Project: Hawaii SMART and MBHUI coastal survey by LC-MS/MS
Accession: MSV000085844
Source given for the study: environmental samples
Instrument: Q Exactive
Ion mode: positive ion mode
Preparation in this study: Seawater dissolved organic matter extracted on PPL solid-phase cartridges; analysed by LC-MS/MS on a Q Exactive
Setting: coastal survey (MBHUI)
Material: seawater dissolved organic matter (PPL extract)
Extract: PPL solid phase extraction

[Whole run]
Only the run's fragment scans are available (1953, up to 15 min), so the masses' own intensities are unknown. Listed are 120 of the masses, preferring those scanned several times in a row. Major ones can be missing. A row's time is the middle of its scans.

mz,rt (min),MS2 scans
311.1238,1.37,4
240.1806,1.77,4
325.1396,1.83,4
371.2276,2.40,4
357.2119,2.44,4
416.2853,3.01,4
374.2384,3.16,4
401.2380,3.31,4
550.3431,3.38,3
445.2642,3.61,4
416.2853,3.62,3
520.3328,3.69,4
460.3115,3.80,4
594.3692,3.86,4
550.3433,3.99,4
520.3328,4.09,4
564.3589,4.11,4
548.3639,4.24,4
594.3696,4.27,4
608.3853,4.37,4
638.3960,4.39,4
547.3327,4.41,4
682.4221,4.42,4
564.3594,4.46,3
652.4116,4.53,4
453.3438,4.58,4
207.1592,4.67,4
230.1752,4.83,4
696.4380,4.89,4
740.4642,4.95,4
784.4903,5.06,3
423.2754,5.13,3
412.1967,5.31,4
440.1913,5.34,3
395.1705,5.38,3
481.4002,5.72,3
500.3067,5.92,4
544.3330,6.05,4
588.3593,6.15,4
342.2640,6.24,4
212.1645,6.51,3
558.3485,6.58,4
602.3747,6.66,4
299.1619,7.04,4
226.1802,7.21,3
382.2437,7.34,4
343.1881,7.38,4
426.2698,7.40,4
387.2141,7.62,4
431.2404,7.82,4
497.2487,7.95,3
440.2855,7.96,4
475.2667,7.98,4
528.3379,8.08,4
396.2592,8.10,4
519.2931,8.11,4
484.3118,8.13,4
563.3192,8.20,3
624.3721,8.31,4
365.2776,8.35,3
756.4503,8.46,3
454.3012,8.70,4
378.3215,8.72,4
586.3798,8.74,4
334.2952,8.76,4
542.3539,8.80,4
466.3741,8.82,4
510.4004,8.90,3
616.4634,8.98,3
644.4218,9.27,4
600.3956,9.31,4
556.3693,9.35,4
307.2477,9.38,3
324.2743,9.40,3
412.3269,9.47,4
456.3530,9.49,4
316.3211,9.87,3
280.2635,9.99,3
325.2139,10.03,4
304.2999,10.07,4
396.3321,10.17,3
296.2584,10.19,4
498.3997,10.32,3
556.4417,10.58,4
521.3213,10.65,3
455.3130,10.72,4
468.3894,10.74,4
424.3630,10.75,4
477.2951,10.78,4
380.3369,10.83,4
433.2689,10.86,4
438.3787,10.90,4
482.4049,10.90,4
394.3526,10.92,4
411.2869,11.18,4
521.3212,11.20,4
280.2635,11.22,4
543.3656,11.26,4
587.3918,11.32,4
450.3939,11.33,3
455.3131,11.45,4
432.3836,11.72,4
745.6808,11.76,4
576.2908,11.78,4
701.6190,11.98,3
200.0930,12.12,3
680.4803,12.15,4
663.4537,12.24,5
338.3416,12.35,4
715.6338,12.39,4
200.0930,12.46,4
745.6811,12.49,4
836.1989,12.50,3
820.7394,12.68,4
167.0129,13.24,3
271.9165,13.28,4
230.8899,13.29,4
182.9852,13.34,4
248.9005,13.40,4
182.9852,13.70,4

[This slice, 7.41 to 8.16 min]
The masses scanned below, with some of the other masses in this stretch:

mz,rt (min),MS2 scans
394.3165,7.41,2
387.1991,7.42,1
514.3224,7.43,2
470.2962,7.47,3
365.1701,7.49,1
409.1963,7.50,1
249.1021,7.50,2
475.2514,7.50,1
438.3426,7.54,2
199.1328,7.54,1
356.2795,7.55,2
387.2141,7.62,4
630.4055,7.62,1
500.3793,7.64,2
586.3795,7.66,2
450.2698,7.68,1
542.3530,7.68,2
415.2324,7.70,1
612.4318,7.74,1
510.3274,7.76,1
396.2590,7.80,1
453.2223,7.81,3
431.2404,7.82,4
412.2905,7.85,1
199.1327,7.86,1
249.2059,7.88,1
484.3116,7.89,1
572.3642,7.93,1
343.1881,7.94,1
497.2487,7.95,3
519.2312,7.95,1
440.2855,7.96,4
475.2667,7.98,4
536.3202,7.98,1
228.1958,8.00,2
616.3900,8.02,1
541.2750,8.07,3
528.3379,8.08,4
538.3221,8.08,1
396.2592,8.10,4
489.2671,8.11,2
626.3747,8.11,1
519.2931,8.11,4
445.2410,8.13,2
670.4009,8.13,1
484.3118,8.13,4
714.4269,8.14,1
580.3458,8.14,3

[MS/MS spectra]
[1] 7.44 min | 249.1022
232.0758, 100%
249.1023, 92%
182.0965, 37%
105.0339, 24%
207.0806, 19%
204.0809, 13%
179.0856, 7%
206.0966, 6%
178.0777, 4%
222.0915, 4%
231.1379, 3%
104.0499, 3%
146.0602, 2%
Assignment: Tentatively 2-cyano-3,3-diphenylprop-2-enamide, N#CC(C(N)=O)=C(c1ccccc1)c1ccccc1 (C16H12N2O, [M+H]+).
Assigned peaks: 105.0339: C7H5O+ loss of C9H8N2; 179.0856: C14H11+ loss of C2H2N2O; 182.0965: C13H12N+ loss of C3HNO; 204.0809: C15H10N+ loss of CH3NO; 206.0966: C15H12N+ loss of HNCO; 207.0806: C15H11O+ loss of CH2N2; 222.0915: C15H12NO+ loss of HCN; 232.0758: C16H10NO+ loss of NH3; 249.1023: C16H13N2O+ (precursor)
Possible structures for C16H12N2O [M+H]+ (probability): 2-cyano-3,3-diphenylprop-2-enamide, N#CC(C(N)=O)=C(c1ccccc1)c1ccccc1 (52%); 5-imino-3,4-diphenylpyrrol-2-one, N=C1NC(=O)C(c2ccccc2)=C1c1ccccc1 (3%); not listed (45%)

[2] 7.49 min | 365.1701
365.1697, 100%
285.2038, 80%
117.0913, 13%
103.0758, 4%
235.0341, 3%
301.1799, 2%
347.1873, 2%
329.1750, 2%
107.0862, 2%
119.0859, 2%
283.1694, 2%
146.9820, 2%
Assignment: C14H31NaO7P+; most likely C14H31O7P as [M+Na]+. No structure assigned. Likely class: Organic phosphoric acids and derivatives. This ion alone may not settle the call.
Assigned peaks: 103.0758: C5H11O2+; 117.0913: C6H13O2+; 285.2038: C14H30NaO4+ loss of HPO3; 365.1697: C14H31NaO7P+ (precursor)

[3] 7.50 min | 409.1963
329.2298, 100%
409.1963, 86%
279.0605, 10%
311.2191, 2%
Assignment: C16H35NaO8P+; most likely C16H35O8P as [M+Na]+. No structure assigned. Likely class: Organic phosphoric acids and derivatives. This ion alone may not settle the call.
Assigned peaks: 279.0605: C8H17NaO7P+ loss of C8H18O; 329.2298: C16H34NaO5+ loss of HPO3; 409.1963: C16H35NaO8P+ (precursor)

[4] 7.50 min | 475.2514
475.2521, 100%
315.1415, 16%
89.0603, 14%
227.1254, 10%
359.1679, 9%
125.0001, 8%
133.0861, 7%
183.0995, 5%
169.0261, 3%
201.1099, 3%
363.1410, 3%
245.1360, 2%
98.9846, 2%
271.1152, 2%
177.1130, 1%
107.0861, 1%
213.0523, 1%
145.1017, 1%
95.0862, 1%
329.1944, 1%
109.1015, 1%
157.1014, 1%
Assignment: C21H40NaO10+; most likely C21H40O10 as [M+Na]+. No structure assigned. This scan alone may not settle the call.
Assigned peaks: 89.0603: C4H9O2+; 95.0862: C7H11+; 107.0861: C8H11+; 109.1015: C8H13+; 145.1017: C11H13+; 157.1014: C12H13+; 177.1130: C8H17O4+; 183.0995: C8H16NaO3+; 201.1099: C8H18NaO4+; 227.1254: C10H20NaO4+; 245.1360: C10H22NaO5+; 271.1152: C11H20NaO6+; 315.1415: C13H24NaO7+ loss of C8H16O3; 329.1944: C15H30NaO6+ loss of C6H10O4; 359.1679: C15H28NaO8+ loss of C6H12O2; 475.2521: C21H40NaO10+ (precursor)

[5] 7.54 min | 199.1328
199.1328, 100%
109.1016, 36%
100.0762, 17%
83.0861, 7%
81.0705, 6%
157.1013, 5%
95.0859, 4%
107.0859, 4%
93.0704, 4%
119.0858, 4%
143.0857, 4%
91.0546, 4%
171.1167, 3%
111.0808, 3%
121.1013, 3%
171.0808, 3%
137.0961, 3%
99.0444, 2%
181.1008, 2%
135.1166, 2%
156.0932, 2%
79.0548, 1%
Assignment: C11H19O3+; most likely C11H18O3 as [M+H]+. No structure assigned.
Assigned peaks: 79.0548: C6H7+ loss of C5H12O3; 81.0705: C6H9+ loss of C5H10O3; 83.0861: C6H11+ loss of C5H8O3; 91.0546: C7H7+; 93.0704: C7H9+ loss of C4H10O3; 95.0859: C7H11+ loss of C4H8O3; 99.0444: C5H7O2+ loss of C6H12O; 107.0859: C8H11+ loss of C3H8O3; 109.1016: C8H13+ loss of C3H6O3; 111.0808: C7H11O+ loss of C4H8O2; 119.0858: C9H11+; 121.1013: C9H13+ loss of C2H6O3; 135.1166: C10H15+ loss of CH2O2 + H2O; 137.0961: C9H13O+ loss of C2H6O2; 199.1328: C11H19O3+ (precursor)

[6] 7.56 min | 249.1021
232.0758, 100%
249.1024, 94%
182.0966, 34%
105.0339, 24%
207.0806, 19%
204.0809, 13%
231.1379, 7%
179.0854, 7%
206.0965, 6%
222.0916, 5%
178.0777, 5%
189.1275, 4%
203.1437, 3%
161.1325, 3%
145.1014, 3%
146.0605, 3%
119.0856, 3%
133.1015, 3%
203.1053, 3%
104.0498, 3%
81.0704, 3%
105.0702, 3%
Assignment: C16H13N2O+; most likely C16H12N2O as [M+H]+. No structure assigned.
Assigned peaks: 105.0339: C7H5O+ loss of C9H8N2; 179.0854: C14H11+ loss of C2H2N2O; 182.0966: C13H12N+ loss of C3HNO; 204.0809: C15H10N+ loss of CH3NO; 206.0965: C15H12N+ loss of HNCO; 207.0806: C15H11O+ loss of CH2N2; 222.0916: C15H12NO+ loss of HCN; 232.0758: C16H10NO+ loss of NH3; 249.1024: C16H13N2O+ (precursor)
Possible structures for C16H12N2O [M+H]+ (probability): 2-cyano-3,3-diphenylprop-2-enamide, N#CC(C(N)=O)=C(c1ccccc1)c1ccccc1 (51%); 5-imino-3,4-diphenylpyrrol-2-one, N=C1NC(=O)C(c2ccccc2)=C1c1ccccc1 (3%); not listed (46%)

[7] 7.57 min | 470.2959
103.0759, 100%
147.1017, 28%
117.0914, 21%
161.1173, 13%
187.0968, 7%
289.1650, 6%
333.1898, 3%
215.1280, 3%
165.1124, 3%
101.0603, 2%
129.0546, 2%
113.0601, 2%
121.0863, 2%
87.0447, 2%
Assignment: Comes out with scan 4, and the two masses fit one molecule, C21H40O10, as [M+Na]+ there and [M+NH4]+ here. So this ion is probably C21H44NO10+.
Assigned peaks: 103.0759: C5H11O2+; 117.0914: C6H13O2+; 147.1017: C7H15O3+; 161.1173: C8H17O3+; 187.0968: C9H15O4+

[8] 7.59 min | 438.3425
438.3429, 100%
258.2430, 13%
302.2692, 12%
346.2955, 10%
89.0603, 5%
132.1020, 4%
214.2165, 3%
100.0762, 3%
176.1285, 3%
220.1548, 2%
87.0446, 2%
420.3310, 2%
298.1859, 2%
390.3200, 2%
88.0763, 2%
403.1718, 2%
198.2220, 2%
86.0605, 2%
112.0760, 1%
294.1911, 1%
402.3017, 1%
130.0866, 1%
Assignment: Best formula C22H47NO7 as [M+H]+; not identified further.
Assigned peaks: 86.0605: C4H8NO+; 87.0446: C4H7O2+; 88.0763: C4H10NO+; 89.0603: C4H9O2+; 100.0762: C5H10NO+; 112.0760: C6H10NO+; 130.0866: C6H12NO2+; 132.1020: C6H14NO2+; 176.1285: C8H18NO3+; 198.2220: C13H28N+; 214.2165: C13H28NO+; 220.1548: C10H22NO4+; 258.2430: C15H32NO2+ loss of C7H16O5; 294.1911: C13H28NO6+ loss of C9H20O; 302.2692: C17H36NO3+ loss of C5H12O4; 346.2955: C19H40NO4+ loss of C3H8O3; 438.3429: C22H48NO7+ (precursor)

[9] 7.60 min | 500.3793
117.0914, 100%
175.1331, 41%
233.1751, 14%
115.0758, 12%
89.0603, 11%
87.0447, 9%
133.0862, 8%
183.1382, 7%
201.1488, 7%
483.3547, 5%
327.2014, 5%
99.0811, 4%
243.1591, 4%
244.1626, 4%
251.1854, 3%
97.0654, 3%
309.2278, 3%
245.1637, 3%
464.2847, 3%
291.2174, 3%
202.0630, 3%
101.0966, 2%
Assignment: [M+NH4]+ of C24H50O9, probably PPG (8), CC(O)COC(C)COC(C)COC(C)COC(C)COC(C)COC(C)COC(C)CO.
Assigned peaks: 87.0447: C4H7O2+; 89.0603: C4H9O2+ (piece *COC(C)CO); 115.0758: C6H11O2+; 117.0914: C6H13O2+; 175.1331: C9H19O3+; 183.1382: C11H19O2+; 201.1488: C11H21O3+; 233.1751: C12H25O4+; 327.2014: C14H31O8+ loss of C10H23NO; 483.3547: C24H51O9+ loss of NH3
Possible structures for C24H50O9 [M+NH4]+ (probability): PPG (8), CC(O)COC(C)COC(C)COC(C)COC(C)COC(C)COC(C)COC(C)CO (74%); OCCCOCCCOCCCOCCCOCCCOCCCOCCCOCCCO (5%); CC(O)COC(C)COC(C)COC(C)COCC(C)OCC(C)OCC(C)OCC(C)O (4%); not listed (17%)

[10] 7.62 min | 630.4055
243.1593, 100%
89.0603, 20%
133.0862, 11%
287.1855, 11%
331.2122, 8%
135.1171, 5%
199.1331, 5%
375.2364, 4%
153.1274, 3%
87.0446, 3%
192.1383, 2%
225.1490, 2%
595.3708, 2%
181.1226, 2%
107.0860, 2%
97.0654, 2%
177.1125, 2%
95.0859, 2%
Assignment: C29H60NO13+; most likely C29H56O13 as [M+NH4]+. No structure assigned.
Assigned peaks: 89.0603: C4H9O2+; 135.1171: C10H15+; 199.1331: C11H19O3+; 243.1593: C13H23O4+; 287.1855: C15H27O5+; 331.2122: C17H31O6+
Possible structures for C29H56O13 [M+NH4]+ (probability): O=C(O)CCCCCCCCCC(=O)OCCOCCOCCOCCOCCOCCOCCOCCOCCO (in silico) (9%); O=C(CCCCCCCCCC(=O)OCCOCCOCCOCCOCCO)OCCOCCOCCOCCO (in silico) (3%); not listed (88%)

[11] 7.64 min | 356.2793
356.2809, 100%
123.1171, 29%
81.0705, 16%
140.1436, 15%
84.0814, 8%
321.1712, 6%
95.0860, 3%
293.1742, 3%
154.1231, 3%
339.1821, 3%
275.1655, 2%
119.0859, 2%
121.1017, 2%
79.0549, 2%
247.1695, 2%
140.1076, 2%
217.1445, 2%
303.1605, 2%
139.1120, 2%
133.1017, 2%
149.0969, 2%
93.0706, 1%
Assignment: C20H38NO4+; most likely C20H37NO4 as [M+H]+. No structure assigned.
Assigned peaks: 79.0549: C6H7+; 81.0705: C6H9+; 84.0814: C5H10N+; 93.0706: C7H9+; 95.0860: C7H11+; 119.0859: C9H11+; 121.1017: C9H13+; 123.1171: C9H15+; 139.1120: C9H15O+; 140.1076: C8H14NO+; 140.1436: C9H18N+; 149.0969: C10H13O+; 154.1231: C9H16NO+; 217.1445: C11H21O4+ loss of C9H17N; 356.2809: C20H38NO4+ (precursor)

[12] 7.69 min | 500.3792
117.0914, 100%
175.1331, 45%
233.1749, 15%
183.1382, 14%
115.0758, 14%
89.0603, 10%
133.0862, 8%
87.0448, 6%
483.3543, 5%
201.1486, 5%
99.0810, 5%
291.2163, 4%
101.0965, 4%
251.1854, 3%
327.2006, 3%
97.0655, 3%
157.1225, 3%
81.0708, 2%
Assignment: Likely PPG (8), CC(O)COC(C)COC(C)COC(C)COC(C)COC(C)COC(C)COC(C)CO or a close isomer (C24H50O9, [M+NH4]+). Likely class: Organooxygen compounds.
Assigned peaks: 87.0448: C4H7O2+; 89.0603: C4H9O2+; 99.0810: C6H11O+; 115.0758: C6H11O2+; 117.0914: C6H13O2+; 175.1331: C9H19O3+; 183.1382: C11H19O2+; 201.1486: C11H21O3+; 233.1749: C12H25O4+; 483.3543: C24H51O9+ loss of NH3
Possible structures for C24H50O9 [M+NH4]+ (probability): PPG (8), CC(O)COC(C)COC(C)COC(C)COC(C)COC(C)COC(C)COC(C)CO (45%); CC(O)COC(C)COC(C)COC(C)COCC(C)OCC(C)OCC(C)OCC(C)O (11%); OCCCOCCCOCCCOCCCOCCCOCCCOCCCOCCCO (7%); not listed (37%)

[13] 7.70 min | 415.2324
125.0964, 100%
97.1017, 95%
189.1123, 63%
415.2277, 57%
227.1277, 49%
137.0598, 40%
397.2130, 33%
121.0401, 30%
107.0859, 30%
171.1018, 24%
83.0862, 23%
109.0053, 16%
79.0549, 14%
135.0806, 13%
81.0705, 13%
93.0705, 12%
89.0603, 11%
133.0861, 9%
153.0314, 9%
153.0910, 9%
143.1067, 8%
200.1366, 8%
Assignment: Small ions: 171.1018 C9H15O3+, 143.1067 C8H15O2+, 135.0806 C9H11O+, 125.0964 C8H13O+, 107.0859 C8H11+, 97.1017 C7H13+, 93.0705 C7H9+, 89.0603 C4H9O2+, 83.0862 C6H11+, 81.0705 C6H9+, 79.0549 C6H7+. No confident formula. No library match.

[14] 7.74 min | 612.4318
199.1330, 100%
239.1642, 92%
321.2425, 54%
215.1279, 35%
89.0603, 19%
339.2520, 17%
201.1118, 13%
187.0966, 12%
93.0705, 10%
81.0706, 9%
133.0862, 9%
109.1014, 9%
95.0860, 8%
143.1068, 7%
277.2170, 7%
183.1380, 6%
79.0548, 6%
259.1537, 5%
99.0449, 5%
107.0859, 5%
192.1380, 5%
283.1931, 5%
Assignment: Small ions: 143.1068 C8H15O2+, 109.1014 C8H13+, 107.0859 C8H11+, 99.0449 C5H7O2+, 95.0860 C7H11+, 93.0705 C7H9+, 89.0603 C4H9O2+, 81.0706 C6H9+, 79.0548 C6H7+. No confident formula. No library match.

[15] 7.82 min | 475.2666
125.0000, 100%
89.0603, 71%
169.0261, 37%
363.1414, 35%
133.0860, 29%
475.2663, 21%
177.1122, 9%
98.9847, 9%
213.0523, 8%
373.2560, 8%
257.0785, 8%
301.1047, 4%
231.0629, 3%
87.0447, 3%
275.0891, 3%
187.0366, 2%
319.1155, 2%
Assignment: Tentative formulas, best first: C25H40NaO7+ 0.61. If right, neutral C25H40O7, [M+Na]+. Under C25H40NaO7+: peaks explained: 363.1414 C17H24NaO7+, 257.0785 C13H14NaO4+, 213.0523 C11H10NaO3+, 169.0261 C9H6NaO2+. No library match.

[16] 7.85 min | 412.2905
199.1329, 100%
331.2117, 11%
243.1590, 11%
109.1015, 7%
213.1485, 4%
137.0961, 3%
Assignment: C19H42NO8+; most likely C19H38O8 as [M+NH4]+. No structure assigned. This scan alone may not settle the call.
Assigned peaks: 109.1015: C8H13+; 199.1329: C11H19O3+; 331.2117: C17H31O6+

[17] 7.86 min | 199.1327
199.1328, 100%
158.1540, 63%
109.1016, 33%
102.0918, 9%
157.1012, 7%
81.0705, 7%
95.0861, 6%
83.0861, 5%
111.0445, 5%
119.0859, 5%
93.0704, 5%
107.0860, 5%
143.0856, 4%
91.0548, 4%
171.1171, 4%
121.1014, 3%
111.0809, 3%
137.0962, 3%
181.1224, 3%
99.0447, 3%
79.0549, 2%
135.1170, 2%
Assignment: C11H19O3+; most likely C11H18O3 as [M+H]+. No structure assigned.

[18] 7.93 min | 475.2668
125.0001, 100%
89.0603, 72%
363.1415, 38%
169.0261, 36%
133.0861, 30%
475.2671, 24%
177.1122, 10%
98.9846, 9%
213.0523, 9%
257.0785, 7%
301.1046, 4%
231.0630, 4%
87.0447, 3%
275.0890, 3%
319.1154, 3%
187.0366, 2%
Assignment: Tentative formulas, best first: C25H40NaO7+ 0.59. If right, neutral C25H40O7, [M+Na]+. Under C25H40NaO7+: peaks explained: 363.1415 C17H24NaO7+, 301.1046 C15H18NaO5+, 257.0785 C13H14NaO4+, 213.0523 C11H10NaO3+, 169.0261 C9H6NaO2+. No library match.

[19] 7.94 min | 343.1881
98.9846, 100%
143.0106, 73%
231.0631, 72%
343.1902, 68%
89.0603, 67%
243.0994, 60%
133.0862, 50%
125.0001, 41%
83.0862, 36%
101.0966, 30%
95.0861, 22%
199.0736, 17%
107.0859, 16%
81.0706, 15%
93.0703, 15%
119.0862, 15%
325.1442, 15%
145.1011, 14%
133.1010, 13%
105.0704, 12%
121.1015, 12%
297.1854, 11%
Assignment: Tentative composition C14H32O7P+.
Assigned peaks: 81.0706: C6H9+; 83.0862: C6H11+; 89.0603: C4H9O2+; 93.0703: C7H9+; 95.0861: C7H11+; 98.9846: H4O4P+; 101.0966: C6H13O+; 105.0704: C8H9+; 107.0859: C8H11+; 119.0862: C9H11+; 121.1015: C9H13+; 125.0001: C2H6O4P+; 143.0106: C2H8O5P+; 145.1011: C11H13+; 199.0736: C6H16O5P+ loss of C8H16O2; 231.0631: C6H16O7P+ loss of C8H16; 243.0994: C8H20O6P+ loss of C6H12O; 343.1902: C14H32O7P+ (precursor)
Possible structures for C14H31O7P [M+H]+ (probability): bis(2-butoxyethyl) 2-hydroxyethyl phosphate, CCCCOCCOP(=O)(OCCO)OCCOCCCC (38%); 2-[2-(2-octoxyethoxy)ethoxy]ethyl dihydrogen phosphate, CCCCCCCCOCCOCCOCCOP(=O)(O)O (8%); CCCCC(CC)COCCOCCOCCOP(=O)(O)O (in silico) (4%); not listed (50%)

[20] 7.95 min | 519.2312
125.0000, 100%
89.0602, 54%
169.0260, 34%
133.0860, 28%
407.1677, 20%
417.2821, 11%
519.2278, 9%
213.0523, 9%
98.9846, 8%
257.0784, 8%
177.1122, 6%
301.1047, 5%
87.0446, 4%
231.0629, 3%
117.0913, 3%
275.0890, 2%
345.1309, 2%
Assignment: Small ions: 89.0602 C4H9O2+. No confident formula. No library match.

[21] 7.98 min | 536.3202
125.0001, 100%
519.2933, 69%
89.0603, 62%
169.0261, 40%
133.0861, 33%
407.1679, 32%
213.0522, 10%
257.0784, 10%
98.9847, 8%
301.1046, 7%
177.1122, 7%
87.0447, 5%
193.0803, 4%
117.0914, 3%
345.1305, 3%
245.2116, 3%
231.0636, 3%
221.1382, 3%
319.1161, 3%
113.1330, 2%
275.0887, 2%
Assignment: Small ions: 89.0603 C4H9O2+. Tentative formulas, best first: C27H47NNaO8+ 0.35. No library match.

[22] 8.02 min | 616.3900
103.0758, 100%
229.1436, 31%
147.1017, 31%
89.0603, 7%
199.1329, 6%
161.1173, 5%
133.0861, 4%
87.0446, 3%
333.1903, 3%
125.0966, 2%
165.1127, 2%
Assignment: Tentative composition C28H58NO13+.
Assigned peaks: 89.0603: C4H9O2+; 103.0758: C5H11O2+; 147.1017: C7H15O3+; 161.1173: C8H17O3+; 199.1329: C11H19O3+; 229.1436: C12H21O4+

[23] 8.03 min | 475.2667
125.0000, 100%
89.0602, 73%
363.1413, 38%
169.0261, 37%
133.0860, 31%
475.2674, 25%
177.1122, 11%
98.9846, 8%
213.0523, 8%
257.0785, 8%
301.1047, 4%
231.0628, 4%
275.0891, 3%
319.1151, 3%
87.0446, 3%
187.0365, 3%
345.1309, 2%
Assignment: Small ions: 89.0602 C4H9O2+. No confident formula. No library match.

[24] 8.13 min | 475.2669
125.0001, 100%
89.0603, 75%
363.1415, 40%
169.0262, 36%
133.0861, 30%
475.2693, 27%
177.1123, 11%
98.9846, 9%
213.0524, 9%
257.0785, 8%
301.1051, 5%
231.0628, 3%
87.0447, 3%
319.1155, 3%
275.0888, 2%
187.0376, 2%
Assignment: Small ions: 89.0603 C4H9O2+. Tentative formulas, best first: C25H40NaO7+ 0.33. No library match.

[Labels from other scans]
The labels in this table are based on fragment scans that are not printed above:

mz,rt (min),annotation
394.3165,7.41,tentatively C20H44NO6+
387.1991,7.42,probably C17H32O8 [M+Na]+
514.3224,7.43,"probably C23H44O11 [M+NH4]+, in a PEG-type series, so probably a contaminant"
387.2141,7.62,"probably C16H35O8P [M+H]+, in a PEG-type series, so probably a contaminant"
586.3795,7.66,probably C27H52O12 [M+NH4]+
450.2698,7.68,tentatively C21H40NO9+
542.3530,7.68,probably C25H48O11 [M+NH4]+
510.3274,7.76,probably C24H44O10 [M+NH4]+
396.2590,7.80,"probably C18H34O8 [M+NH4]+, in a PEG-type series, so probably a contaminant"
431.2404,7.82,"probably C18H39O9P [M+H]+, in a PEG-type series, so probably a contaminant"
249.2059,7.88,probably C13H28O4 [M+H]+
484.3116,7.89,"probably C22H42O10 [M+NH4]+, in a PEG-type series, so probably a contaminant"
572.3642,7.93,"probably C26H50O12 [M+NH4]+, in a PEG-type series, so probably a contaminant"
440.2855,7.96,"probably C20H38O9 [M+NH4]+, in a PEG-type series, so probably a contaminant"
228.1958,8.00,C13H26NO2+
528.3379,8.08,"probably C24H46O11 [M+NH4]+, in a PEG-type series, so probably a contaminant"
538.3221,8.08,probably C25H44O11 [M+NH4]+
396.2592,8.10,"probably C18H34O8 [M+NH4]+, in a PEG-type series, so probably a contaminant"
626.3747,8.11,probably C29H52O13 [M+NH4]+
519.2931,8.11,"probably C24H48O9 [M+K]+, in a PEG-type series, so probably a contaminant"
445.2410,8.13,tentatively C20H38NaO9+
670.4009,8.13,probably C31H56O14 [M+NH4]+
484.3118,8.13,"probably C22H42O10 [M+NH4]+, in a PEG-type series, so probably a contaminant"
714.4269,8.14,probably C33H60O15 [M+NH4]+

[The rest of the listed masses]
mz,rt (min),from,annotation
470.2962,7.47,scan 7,"probably C21H40O10 [M+NH4]+, in a PEG-type series, so probably a contaminant"
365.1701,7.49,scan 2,"probably C14H31O7P [M+Na]+, in a PEG-type series, so probably a contaminant"
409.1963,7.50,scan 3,"probably C16H35O8P [M+Na]+, in a PEG-type series, so probably a contaminant"
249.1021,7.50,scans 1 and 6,"tentatively 2-cyano-3,3-diphenylprop-2-enamide, C16H12N2O [M+H]+"
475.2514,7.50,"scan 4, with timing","probably [M+Na]+ of the molecule that gives 470.2962 (C21H40O10), in a PEG-type series, so probably a contaminant"
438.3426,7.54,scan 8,probably C22H47NO7 [M+H]+
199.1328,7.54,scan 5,probably C11H18O3 [M+H]+
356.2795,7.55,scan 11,probably C20H37NO4 [M+H]+
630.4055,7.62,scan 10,probably C29H56O13 [M+NH4]+
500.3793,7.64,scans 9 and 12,"likely PPG (8), C24H50O9 [M+NH4]+, usually a lab contaminant"
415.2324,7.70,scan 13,unknown
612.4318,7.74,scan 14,unknown
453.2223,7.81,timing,"probably [M+Na]+ of the molecule that gives 431.2404 (C18H39O9P), in a PEG-type series, so probably a contaminant"
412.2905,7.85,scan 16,probably C19H38O8 [M+NH4]+
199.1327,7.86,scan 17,probably C11H18O3 [M+H]+
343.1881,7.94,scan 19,"tentatively C14H32O7P+, in a PEG-type series, so probably a contaminant"
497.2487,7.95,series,"probably a PEG-type polymer or detergent, one of a series 44.026 Da apart in neutral mass"
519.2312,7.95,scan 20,unknown
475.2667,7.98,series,"probably a PEG-type polymer or detergent, one of a series 44.026 Da apart in neutral mass"
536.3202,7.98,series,"probably a PEG-type polymer or detergent, one of a series 44.026 Da apart in neutral mass"
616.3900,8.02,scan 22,"tentatively C28H58NO13+, in a PEG-type series, so probably a contaminant"
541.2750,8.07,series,"probably a PEG-type polymer or detergent, one of a series 44.026 Da apart in neutral mass"
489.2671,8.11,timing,"probably [M+Na]+ of the molecule that gives 484.3118 (C22H42O10), in a PEG-type series, so probably a contaminant"
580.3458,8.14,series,"probably a PEG-type polymer or detergent, one of a series 44.026 Da apart in neutral mass"

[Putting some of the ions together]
- At 7.47 min, 2 masses probably come from one molecule, C21H40O10, in a PEG-type series, so probably a contaminant: 470.2962 [M+NH4]+ and 475.2514 [M+Na]+.
- At 7.82 min, 2 masses probably come from one molecule, C18H39O9P, in a PEG-type series, so probably a contaminant: 431.2404 [M+H]+ and 453.2223 [M+Na]+.
- At 8.13 min, 2 masses probably come from one molecule, C22H42O10, in a PEG-type series, so probably a contaminant: 484.3118 [M+NH4]+ and 489.2671 [M+Na]+.